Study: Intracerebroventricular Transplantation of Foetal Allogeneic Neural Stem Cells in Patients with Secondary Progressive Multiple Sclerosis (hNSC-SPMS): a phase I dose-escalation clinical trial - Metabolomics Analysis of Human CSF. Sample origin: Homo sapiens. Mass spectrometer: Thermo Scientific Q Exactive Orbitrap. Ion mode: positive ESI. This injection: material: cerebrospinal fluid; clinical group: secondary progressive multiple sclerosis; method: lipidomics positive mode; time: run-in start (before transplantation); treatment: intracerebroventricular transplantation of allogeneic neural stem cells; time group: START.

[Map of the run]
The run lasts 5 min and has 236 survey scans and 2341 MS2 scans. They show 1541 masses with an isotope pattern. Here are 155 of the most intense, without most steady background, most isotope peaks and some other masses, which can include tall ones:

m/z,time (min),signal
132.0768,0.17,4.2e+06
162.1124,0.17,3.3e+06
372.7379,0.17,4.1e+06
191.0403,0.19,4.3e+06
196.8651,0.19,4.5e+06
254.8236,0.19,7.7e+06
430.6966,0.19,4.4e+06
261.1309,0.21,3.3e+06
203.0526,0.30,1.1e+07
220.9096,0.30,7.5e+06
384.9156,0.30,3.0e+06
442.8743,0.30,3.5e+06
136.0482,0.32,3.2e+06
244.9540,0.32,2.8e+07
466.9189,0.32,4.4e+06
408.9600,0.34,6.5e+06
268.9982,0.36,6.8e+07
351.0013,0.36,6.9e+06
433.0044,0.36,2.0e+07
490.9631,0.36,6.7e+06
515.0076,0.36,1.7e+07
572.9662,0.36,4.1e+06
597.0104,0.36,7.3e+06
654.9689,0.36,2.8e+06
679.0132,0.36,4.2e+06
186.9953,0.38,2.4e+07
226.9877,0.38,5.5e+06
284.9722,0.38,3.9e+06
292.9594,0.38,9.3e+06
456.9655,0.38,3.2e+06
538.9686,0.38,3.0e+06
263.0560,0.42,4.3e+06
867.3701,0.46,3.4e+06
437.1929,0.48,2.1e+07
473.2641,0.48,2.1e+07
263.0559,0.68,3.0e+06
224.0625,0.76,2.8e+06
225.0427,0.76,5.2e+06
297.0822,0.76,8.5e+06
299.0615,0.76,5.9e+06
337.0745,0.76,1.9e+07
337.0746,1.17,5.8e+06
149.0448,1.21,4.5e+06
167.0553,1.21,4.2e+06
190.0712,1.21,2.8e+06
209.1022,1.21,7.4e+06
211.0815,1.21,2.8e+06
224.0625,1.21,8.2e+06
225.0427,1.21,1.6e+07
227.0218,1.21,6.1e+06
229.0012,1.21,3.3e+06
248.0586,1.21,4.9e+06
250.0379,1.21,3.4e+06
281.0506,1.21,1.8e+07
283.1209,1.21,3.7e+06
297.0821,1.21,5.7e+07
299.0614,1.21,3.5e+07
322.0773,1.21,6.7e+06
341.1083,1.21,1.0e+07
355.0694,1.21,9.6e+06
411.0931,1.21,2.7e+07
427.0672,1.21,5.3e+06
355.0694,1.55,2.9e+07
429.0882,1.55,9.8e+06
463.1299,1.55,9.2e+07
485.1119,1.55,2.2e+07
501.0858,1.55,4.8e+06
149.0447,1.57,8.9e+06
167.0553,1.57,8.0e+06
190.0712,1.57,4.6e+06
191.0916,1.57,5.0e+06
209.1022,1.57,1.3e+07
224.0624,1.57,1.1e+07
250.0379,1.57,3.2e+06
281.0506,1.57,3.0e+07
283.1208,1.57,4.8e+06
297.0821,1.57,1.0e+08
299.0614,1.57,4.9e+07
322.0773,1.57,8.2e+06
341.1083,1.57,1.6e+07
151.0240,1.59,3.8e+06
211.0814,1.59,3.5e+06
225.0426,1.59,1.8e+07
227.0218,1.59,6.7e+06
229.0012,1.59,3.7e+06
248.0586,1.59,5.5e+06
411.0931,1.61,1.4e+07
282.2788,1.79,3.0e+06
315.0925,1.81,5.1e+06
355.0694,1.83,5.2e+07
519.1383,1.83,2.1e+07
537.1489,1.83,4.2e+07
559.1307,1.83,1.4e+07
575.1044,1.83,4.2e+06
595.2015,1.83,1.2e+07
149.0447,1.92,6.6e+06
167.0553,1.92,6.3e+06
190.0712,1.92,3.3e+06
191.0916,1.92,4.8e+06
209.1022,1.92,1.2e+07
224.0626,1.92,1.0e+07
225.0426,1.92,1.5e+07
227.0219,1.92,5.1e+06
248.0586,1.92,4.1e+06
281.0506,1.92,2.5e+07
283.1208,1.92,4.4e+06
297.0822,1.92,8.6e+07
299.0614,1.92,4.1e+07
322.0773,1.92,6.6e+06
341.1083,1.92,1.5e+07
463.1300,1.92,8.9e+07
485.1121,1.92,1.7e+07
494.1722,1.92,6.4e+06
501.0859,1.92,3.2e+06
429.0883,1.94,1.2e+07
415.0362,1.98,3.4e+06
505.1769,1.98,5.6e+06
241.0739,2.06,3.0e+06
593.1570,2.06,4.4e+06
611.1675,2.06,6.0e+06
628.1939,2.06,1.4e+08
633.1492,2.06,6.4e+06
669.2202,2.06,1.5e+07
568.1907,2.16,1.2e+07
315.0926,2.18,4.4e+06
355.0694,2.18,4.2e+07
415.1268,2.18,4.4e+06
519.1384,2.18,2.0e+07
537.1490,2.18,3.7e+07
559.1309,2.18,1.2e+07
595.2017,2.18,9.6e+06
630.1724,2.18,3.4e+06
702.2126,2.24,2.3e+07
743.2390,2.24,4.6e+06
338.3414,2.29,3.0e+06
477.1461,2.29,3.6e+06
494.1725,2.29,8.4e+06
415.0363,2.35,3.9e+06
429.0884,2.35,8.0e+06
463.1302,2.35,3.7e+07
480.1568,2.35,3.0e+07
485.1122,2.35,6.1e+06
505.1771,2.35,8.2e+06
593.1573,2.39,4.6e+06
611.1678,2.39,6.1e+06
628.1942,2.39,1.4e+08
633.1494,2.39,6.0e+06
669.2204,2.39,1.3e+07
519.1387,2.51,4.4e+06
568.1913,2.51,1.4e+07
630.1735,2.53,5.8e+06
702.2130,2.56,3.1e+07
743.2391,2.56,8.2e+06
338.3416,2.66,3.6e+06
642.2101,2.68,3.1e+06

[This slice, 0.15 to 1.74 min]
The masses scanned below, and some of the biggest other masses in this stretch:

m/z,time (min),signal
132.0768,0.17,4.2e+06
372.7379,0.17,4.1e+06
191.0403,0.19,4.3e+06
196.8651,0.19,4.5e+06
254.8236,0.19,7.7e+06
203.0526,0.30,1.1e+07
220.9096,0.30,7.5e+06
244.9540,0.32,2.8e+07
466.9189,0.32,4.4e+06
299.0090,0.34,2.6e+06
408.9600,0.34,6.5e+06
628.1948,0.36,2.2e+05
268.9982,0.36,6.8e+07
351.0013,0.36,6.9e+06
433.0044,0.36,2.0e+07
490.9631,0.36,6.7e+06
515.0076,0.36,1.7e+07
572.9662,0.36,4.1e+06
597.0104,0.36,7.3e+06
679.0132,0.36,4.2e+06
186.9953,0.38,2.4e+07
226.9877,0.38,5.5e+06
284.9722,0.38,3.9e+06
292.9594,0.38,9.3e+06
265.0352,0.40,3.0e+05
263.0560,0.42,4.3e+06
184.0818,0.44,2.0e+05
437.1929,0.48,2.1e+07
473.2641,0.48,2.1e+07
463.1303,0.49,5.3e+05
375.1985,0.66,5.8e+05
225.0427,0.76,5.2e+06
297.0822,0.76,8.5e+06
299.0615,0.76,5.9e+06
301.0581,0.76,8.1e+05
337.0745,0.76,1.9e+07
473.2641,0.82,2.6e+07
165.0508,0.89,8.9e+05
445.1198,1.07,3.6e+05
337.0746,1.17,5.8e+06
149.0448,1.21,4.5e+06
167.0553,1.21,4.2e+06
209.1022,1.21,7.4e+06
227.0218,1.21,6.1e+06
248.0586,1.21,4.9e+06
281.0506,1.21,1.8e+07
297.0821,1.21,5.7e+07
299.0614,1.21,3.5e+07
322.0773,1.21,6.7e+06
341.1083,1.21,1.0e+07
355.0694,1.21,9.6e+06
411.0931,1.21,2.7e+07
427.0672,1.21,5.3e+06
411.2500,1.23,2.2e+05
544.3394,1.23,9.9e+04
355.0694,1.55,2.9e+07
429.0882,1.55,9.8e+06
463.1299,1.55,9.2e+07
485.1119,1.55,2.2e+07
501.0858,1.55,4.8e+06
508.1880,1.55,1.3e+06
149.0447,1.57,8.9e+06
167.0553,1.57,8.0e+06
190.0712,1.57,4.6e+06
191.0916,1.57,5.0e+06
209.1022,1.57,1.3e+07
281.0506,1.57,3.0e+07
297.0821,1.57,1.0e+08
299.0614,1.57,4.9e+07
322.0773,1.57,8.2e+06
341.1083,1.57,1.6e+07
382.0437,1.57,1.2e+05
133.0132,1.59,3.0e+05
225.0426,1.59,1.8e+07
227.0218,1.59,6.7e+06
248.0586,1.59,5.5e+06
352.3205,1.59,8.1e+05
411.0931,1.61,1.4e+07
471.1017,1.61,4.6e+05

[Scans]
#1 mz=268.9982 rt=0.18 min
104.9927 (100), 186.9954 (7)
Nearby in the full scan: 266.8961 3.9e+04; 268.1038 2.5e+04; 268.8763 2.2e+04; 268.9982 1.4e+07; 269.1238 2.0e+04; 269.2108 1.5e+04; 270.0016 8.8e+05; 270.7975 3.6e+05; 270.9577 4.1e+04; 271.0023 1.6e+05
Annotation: Likely salt cluster ion: C6H9O6Na4+.

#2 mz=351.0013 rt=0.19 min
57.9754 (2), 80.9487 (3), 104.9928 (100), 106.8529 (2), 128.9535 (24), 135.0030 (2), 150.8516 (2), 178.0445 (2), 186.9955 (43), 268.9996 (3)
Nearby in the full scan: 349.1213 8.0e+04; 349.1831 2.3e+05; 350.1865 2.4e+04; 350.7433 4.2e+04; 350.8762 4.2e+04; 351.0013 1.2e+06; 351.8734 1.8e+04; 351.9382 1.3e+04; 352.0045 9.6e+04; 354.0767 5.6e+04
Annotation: Likely salt cluster ion: C8H12O8Na5+.

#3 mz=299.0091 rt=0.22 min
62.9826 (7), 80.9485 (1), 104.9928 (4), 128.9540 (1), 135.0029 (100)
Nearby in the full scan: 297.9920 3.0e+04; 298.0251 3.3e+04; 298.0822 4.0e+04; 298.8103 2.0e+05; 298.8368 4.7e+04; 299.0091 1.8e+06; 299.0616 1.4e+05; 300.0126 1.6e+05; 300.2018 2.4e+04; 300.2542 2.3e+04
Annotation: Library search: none. Tentative formulas, best first: C7H12N2O7PS+ 0.15.

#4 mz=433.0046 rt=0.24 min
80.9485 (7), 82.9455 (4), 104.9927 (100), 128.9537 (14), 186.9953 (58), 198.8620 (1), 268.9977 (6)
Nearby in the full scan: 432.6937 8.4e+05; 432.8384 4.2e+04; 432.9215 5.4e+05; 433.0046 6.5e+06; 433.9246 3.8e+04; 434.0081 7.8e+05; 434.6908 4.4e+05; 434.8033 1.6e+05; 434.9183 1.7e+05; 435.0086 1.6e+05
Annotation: Likely salt cluster ion: C10H15O10Na6+.

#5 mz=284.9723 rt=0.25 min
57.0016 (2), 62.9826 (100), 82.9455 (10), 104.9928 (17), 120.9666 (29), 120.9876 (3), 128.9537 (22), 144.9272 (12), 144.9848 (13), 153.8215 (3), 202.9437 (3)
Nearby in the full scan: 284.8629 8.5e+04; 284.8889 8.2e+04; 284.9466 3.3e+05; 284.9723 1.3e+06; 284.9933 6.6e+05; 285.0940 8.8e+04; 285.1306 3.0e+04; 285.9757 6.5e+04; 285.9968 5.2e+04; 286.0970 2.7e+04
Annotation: Likely inorganic or metal-containing ion.

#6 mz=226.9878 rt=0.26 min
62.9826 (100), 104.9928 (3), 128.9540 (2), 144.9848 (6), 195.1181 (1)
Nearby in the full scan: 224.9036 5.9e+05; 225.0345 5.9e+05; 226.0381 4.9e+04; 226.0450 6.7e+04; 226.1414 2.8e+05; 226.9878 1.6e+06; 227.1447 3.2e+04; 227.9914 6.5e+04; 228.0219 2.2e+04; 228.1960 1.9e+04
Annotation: Likely salt cluster ion: C4H7O5Na4+.

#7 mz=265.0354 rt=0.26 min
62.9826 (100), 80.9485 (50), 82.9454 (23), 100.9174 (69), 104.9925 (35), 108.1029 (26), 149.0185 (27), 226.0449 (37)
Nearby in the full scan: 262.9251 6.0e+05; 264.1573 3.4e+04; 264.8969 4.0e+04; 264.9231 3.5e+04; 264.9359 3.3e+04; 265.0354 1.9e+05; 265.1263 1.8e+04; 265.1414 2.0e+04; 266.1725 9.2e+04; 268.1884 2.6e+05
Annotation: Likely inorganic or metal-containing ion.

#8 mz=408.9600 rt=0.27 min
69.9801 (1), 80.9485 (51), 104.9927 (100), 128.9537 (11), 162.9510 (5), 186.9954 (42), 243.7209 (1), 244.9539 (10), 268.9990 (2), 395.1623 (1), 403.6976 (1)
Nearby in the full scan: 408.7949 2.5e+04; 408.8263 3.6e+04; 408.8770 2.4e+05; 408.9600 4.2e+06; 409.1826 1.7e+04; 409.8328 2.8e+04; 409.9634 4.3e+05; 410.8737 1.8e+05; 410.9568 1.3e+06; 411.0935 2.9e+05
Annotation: Likely salt cluster ion: C8H12O8ClNa6+.

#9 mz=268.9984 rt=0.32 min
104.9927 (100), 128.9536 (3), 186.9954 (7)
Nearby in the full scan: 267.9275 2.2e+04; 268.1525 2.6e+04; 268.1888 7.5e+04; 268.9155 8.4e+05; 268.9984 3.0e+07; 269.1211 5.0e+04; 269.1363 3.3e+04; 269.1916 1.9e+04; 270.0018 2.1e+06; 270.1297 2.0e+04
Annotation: Likely salt cluster ion: C6H9O6Na4+.

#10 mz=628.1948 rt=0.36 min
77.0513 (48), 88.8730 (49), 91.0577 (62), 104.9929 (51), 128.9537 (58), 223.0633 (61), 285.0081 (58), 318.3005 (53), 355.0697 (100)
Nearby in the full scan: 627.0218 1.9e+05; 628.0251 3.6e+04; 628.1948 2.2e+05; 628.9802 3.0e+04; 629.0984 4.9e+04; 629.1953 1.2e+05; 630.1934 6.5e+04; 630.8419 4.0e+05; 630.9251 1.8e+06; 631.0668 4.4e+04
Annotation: Likely siloxane background ion. This scan alone may not settle the call.

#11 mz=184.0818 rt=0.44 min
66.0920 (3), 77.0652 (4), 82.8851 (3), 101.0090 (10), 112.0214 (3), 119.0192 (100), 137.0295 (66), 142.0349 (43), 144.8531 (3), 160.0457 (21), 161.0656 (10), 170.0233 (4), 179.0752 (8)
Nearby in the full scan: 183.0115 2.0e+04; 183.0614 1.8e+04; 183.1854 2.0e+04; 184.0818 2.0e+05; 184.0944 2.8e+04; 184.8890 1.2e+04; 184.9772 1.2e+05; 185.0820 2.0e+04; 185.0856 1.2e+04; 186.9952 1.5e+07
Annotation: Likely magnesium adduct ion: MgC7H14NO3+.

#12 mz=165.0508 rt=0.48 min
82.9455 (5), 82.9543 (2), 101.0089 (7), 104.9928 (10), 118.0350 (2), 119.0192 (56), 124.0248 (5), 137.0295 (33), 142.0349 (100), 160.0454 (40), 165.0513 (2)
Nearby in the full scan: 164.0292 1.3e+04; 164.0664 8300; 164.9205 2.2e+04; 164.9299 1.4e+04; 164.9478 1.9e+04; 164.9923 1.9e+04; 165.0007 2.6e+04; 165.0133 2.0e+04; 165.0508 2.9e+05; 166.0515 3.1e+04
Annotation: Likely magnesium adduct ion: MgC6H9N2O2+.

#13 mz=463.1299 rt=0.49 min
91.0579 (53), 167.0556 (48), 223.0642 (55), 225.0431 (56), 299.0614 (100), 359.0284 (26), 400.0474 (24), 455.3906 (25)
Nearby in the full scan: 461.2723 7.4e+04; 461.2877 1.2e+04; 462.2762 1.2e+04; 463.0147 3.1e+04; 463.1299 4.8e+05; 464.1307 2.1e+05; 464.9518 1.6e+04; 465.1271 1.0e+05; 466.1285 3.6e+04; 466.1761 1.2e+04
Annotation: Likely siloxane background ion.

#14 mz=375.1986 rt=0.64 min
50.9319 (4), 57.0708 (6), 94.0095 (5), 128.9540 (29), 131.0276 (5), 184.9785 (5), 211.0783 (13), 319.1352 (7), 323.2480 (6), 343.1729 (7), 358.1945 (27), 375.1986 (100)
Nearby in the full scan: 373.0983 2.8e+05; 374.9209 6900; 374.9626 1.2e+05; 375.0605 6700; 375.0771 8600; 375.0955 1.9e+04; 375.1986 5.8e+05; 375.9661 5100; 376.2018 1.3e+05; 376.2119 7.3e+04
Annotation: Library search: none. Formula: undetermined. Precursor loses CH4O to 343.1729.

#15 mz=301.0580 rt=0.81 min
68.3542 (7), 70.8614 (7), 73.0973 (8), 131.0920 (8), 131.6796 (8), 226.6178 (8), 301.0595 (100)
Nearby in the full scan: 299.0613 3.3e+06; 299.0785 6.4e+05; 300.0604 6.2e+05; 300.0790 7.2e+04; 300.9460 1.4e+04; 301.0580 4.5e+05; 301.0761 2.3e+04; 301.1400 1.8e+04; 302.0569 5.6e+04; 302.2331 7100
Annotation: Ion formula probably C12H16N2O3PS+. The selected precursor is its M+2 isotope peak.

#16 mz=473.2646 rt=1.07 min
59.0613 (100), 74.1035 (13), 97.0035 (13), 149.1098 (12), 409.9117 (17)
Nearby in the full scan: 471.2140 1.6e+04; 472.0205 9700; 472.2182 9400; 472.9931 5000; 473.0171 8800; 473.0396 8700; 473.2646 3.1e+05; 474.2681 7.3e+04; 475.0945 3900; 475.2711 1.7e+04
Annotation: Ion formula probably C26H37N2O6+.
Annotated peaks:
m/z 59.0613 C2H7N2+
m/z 97.0035 C3HN2O2+

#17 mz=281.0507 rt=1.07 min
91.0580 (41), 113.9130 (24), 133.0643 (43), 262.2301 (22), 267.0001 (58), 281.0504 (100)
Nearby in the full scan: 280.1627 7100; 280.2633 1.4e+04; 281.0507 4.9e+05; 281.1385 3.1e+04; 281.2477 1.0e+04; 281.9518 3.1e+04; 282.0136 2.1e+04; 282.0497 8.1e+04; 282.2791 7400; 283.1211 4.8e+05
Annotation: Likely siloxane background ion. This scan alone may not settle the call.

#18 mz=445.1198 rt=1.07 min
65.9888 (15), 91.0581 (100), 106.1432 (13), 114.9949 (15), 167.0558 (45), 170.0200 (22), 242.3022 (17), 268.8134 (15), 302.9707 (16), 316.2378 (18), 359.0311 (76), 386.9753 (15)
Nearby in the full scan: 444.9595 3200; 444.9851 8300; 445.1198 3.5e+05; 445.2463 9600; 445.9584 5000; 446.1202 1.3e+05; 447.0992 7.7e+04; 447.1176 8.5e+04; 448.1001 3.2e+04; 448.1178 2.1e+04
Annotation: Likely siloxane background ion.

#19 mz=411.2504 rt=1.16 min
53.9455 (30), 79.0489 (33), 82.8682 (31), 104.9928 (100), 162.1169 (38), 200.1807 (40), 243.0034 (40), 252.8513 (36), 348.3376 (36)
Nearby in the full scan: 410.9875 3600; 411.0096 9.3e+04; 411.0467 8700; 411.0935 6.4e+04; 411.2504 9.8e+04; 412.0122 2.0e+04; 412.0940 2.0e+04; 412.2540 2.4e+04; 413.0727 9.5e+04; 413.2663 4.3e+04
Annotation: Ion formula probably C21H35N2O6+. Another ion of the same compound would help confirm this. The spectrum may be mixed.

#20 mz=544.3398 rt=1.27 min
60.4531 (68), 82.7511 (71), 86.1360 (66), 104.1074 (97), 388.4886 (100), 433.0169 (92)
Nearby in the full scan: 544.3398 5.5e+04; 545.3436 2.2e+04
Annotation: Ion formula probably C28H51NO7P+. This scan alone may not settle the call. Some main peaks are unassigned, so the spectrum may be mixed.

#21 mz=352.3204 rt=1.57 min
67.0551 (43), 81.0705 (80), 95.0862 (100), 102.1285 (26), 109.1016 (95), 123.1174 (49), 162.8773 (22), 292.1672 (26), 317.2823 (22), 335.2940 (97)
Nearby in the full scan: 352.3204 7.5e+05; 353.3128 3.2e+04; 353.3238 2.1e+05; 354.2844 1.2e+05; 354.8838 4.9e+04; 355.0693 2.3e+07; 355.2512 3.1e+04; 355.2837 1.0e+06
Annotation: Composition C22H42NO2+; not identified further.
Annotated peaks:
m/z 67.0551 C5H7+
m/z 81.0705 C6H9+
m/z 95.0862 C7H11+
m/z 109.1016 C8H13+
m/z 123.1174 C9H15+
m/z 335.2940 C22H39O2+

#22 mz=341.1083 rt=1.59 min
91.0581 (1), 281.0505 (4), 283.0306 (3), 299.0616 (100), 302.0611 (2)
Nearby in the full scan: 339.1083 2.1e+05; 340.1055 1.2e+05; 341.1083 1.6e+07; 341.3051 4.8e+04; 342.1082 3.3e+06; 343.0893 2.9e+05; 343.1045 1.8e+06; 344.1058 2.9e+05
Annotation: Likely siloxane background ion.

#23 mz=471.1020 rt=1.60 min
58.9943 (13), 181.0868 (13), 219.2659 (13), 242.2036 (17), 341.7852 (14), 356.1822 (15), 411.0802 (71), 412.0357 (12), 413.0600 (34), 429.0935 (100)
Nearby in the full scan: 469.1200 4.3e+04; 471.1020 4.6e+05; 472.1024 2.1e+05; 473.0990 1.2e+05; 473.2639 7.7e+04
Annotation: Likely siloxane background ion.

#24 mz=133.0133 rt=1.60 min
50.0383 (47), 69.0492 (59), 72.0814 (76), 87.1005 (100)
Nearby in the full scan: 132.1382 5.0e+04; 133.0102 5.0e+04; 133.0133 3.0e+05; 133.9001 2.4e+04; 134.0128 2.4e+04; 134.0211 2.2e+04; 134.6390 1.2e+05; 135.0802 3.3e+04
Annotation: Ion formula probably C4H5O5+. Some main peaks are unassigned, so the spectrum may be mixed.

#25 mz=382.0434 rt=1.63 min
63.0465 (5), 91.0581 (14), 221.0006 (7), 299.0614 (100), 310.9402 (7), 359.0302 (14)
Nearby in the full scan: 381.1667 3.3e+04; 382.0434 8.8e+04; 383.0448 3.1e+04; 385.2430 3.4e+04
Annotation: Likely siloxane background ion.

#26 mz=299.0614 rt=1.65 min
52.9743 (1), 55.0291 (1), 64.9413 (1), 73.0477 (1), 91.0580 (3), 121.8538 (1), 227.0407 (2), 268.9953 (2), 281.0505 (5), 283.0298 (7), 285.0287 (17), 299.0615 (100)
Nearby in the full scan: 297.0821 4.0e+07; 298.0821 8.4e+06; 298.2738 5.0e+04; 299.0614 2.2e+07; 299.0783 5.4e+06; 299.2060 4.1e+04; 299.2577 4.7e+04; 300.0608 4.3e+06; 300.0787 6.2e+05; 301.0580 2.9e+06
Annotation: Likely metal adduct ion.

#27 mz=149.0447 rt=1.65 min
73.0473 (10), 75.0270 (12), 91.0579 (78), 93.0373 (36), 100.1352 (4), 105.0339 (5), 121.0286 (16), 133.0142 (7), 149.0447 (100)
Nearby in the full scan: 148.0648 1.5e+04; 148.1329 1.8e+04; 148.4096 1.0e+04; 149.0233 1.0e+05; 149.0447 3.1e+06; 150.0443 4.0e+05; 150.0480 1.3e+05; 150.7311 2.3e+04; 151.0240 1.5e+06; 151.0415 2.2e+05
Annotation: Composition C5H9O5+; not identified further. Another ion of the same compound would help confirm this.

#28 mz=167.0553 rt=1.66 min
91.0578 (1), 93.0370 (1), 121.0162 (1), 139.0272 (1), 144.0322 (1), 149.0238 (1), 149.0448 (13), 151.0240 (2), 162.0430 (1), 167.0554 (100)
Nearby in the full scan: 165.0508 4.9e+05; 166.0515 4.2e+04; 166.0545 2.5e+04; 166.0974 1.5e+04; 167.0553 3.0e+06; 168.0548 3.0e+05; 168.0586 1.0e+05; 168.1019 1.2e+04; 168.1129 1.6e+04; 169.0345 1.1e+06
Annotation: Tentatively Xylonic acid, O=C(O)C(O)C(O)C(O)CO (C5H10O6, [M+H]+).
Structure candidates for C5H10O6 [M+H]+, most likely first:
Xylonic acid, O=C(O)C(O)C(O)C(O)CO, p=0.70
not listed, p=0.30
Annotated peaks:
m/z 149.0448 C5H9O5+
m/z 151.0240 C4H7O6+
m/z 167.0554 C5H11O6+ precursor

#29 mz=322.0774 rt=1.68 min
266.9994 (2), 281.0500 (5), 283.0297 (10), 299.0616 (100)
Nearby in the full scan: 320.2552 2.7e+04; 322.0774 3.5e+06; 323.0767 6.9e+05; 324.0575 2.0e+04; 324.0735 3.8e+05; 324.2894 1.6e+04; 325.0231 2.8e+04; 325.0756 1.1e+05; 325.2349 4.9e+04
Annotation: Likely siloxane background ion.

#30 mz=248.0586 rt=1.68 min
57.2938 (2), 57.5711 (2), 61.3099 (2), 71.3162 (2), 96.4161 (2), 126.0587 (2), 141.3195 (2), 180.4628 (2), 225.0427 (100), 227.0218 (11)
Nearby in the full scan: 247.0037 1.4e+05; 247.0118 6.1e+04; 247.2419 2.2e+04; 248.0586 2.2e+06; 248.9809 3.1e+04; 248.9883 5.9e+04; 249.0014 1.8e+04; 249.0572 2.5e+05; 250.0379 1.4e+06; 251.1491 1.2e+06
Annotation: Likely siloxane background ion. This scan alone may not settle the call.

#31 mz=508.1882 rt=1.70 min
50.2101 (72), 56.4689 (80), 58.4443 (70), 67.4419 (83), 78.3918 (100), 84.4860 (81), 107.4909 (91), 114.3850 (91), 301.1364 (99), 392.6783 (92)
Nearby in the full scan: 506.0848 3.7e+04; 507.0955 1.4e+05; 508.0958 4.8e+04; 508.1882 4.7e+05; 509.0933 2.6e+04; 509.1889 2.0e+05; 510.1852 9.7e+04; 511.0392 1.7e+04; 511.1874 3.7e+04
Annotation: Likely siloxane background ion. This scan alone may not settle the call.

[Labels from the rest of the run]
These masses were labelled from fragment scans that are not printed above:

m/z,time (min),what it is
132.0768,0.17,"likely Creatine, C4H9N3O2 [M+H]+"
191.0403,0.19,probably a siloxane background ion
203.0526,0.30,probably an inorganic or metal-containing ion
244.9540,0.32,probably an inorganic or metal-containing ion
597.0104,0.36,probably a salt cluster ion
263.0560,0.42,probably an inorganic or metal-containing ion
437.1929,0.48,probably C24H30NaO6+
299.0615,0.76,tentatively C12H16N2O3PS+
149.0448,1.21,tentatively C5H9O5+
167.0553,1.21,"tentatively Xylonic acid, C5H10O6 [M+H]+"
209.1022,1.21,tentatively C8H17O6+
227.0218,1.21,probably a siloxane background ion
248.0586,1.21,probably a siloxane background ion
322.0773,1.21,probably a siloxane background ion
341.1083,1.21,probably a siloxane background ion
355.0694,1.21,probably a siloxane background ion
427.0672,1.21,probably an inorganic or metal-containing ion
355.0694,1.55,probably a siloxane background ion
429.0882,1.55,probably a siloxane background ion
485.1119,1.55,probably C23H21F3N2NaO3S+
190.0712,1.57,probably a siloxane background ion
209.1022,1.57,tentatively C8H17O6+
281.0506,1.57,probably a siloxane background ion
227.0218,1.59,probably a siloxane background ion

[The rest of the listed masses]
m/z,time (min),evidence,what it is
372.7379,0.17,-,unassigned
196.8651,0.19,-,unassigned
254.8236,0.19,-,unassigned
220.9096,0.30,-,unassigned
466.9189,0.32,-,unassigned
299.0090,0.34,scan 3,unassigned
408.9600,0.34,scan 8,probably a salt cluster ion
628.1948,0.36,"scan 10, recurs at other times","probably a siloxane background ion (perhaps background, or a peak's tail)"
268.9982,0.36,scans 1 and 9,probably a salt cluster ion
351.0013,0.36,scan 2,probably a salt cluster ion
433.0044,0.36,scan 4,probably a salt cluster ion
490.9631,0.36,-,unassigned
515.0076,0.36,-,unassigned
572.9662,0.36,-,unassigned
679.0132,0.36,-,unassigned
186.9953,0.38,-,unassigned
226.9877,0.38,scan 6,probably a salt cluster ion
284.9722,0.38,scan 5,probably an inorganic or metal-containing ion
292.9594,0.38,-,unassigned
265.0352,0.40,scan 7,probably an inorganic or metal-containing ion
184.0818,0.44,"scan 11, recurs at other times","probably a magnesium adduct ion (perhaps background, or a peak's tail)"
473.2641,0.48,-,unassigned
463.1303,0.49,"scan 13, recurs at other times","probably a siloxane background ion (perhaps background, or a peak's tail)"
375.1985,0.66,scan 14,unassigned
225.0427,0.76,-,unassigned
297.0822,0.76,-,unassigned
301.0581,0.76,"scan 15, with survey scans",probably an isotope peak of 299.0615
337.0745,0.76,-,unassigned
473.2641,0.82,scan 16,tentatively C26H37N2O6+
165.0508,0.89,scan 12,probably a magnesium adduct ion
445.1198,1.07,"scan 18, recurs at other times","probably a siloxane background ion (perhaps background, or a peak's tail)"
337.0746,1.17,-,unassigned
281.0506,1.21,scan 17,probably a siloxane background ion
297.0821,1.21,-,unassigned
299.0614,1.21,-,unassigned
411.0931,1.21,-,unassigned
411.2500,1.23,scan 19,tentatively C21H35N2O6+ (the spectrum may be mixed)
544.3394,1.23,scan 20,tentatively C28H51NO7P+ (the spectrum may be mixed)
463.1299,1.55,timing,probably [M+H]+ of the molecule that gives 485.1119 (C23H21F3N2O3S)
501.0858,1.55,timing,probably [M+K]+ of the molecule that gives 485.1119 (C23H21F3N2O3S)
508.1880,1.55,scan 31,probably a siloxane background ion
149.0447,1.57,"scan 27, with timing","C5H9O5+, probably an in-source fragment of the molecule that gives 167.0553 (tentatively Xylonic acid)"
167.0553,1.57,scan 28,"tentatively Xylonic acid, C5H10O6 [M+H]+"
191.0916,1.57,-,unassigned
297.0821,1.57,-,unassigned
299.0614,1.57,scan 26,probably a metal adduct ion
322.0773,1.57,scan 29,probably a siloxane background ion
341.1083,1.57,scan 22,probably a siloxane background ion
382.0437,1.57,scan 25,probably a siloxane background ion
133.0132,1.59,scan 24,tentatively C4H5O5+ (the spectrum may be mixed)
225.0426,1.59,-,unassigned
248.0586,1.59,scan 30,probably a siloxane background ion
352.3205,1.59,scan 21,C22H42NO2+
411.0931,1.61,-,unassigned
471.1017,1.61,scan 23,probably a siloxane background ion

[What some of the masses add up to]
- At 1.55 min, 3 masses probably come from one molecule, C23H21F3N2O3S: 485.1119 [M+Na]+, 463.1299 [M+H]+ and 501.0858 [M+K]+.
- At 1.57 min, 2 masses probably come from one molecule, tentatively Xylonic acid (C5H10O6): 167.0553 [M+H]+ and 149.0447 fragment.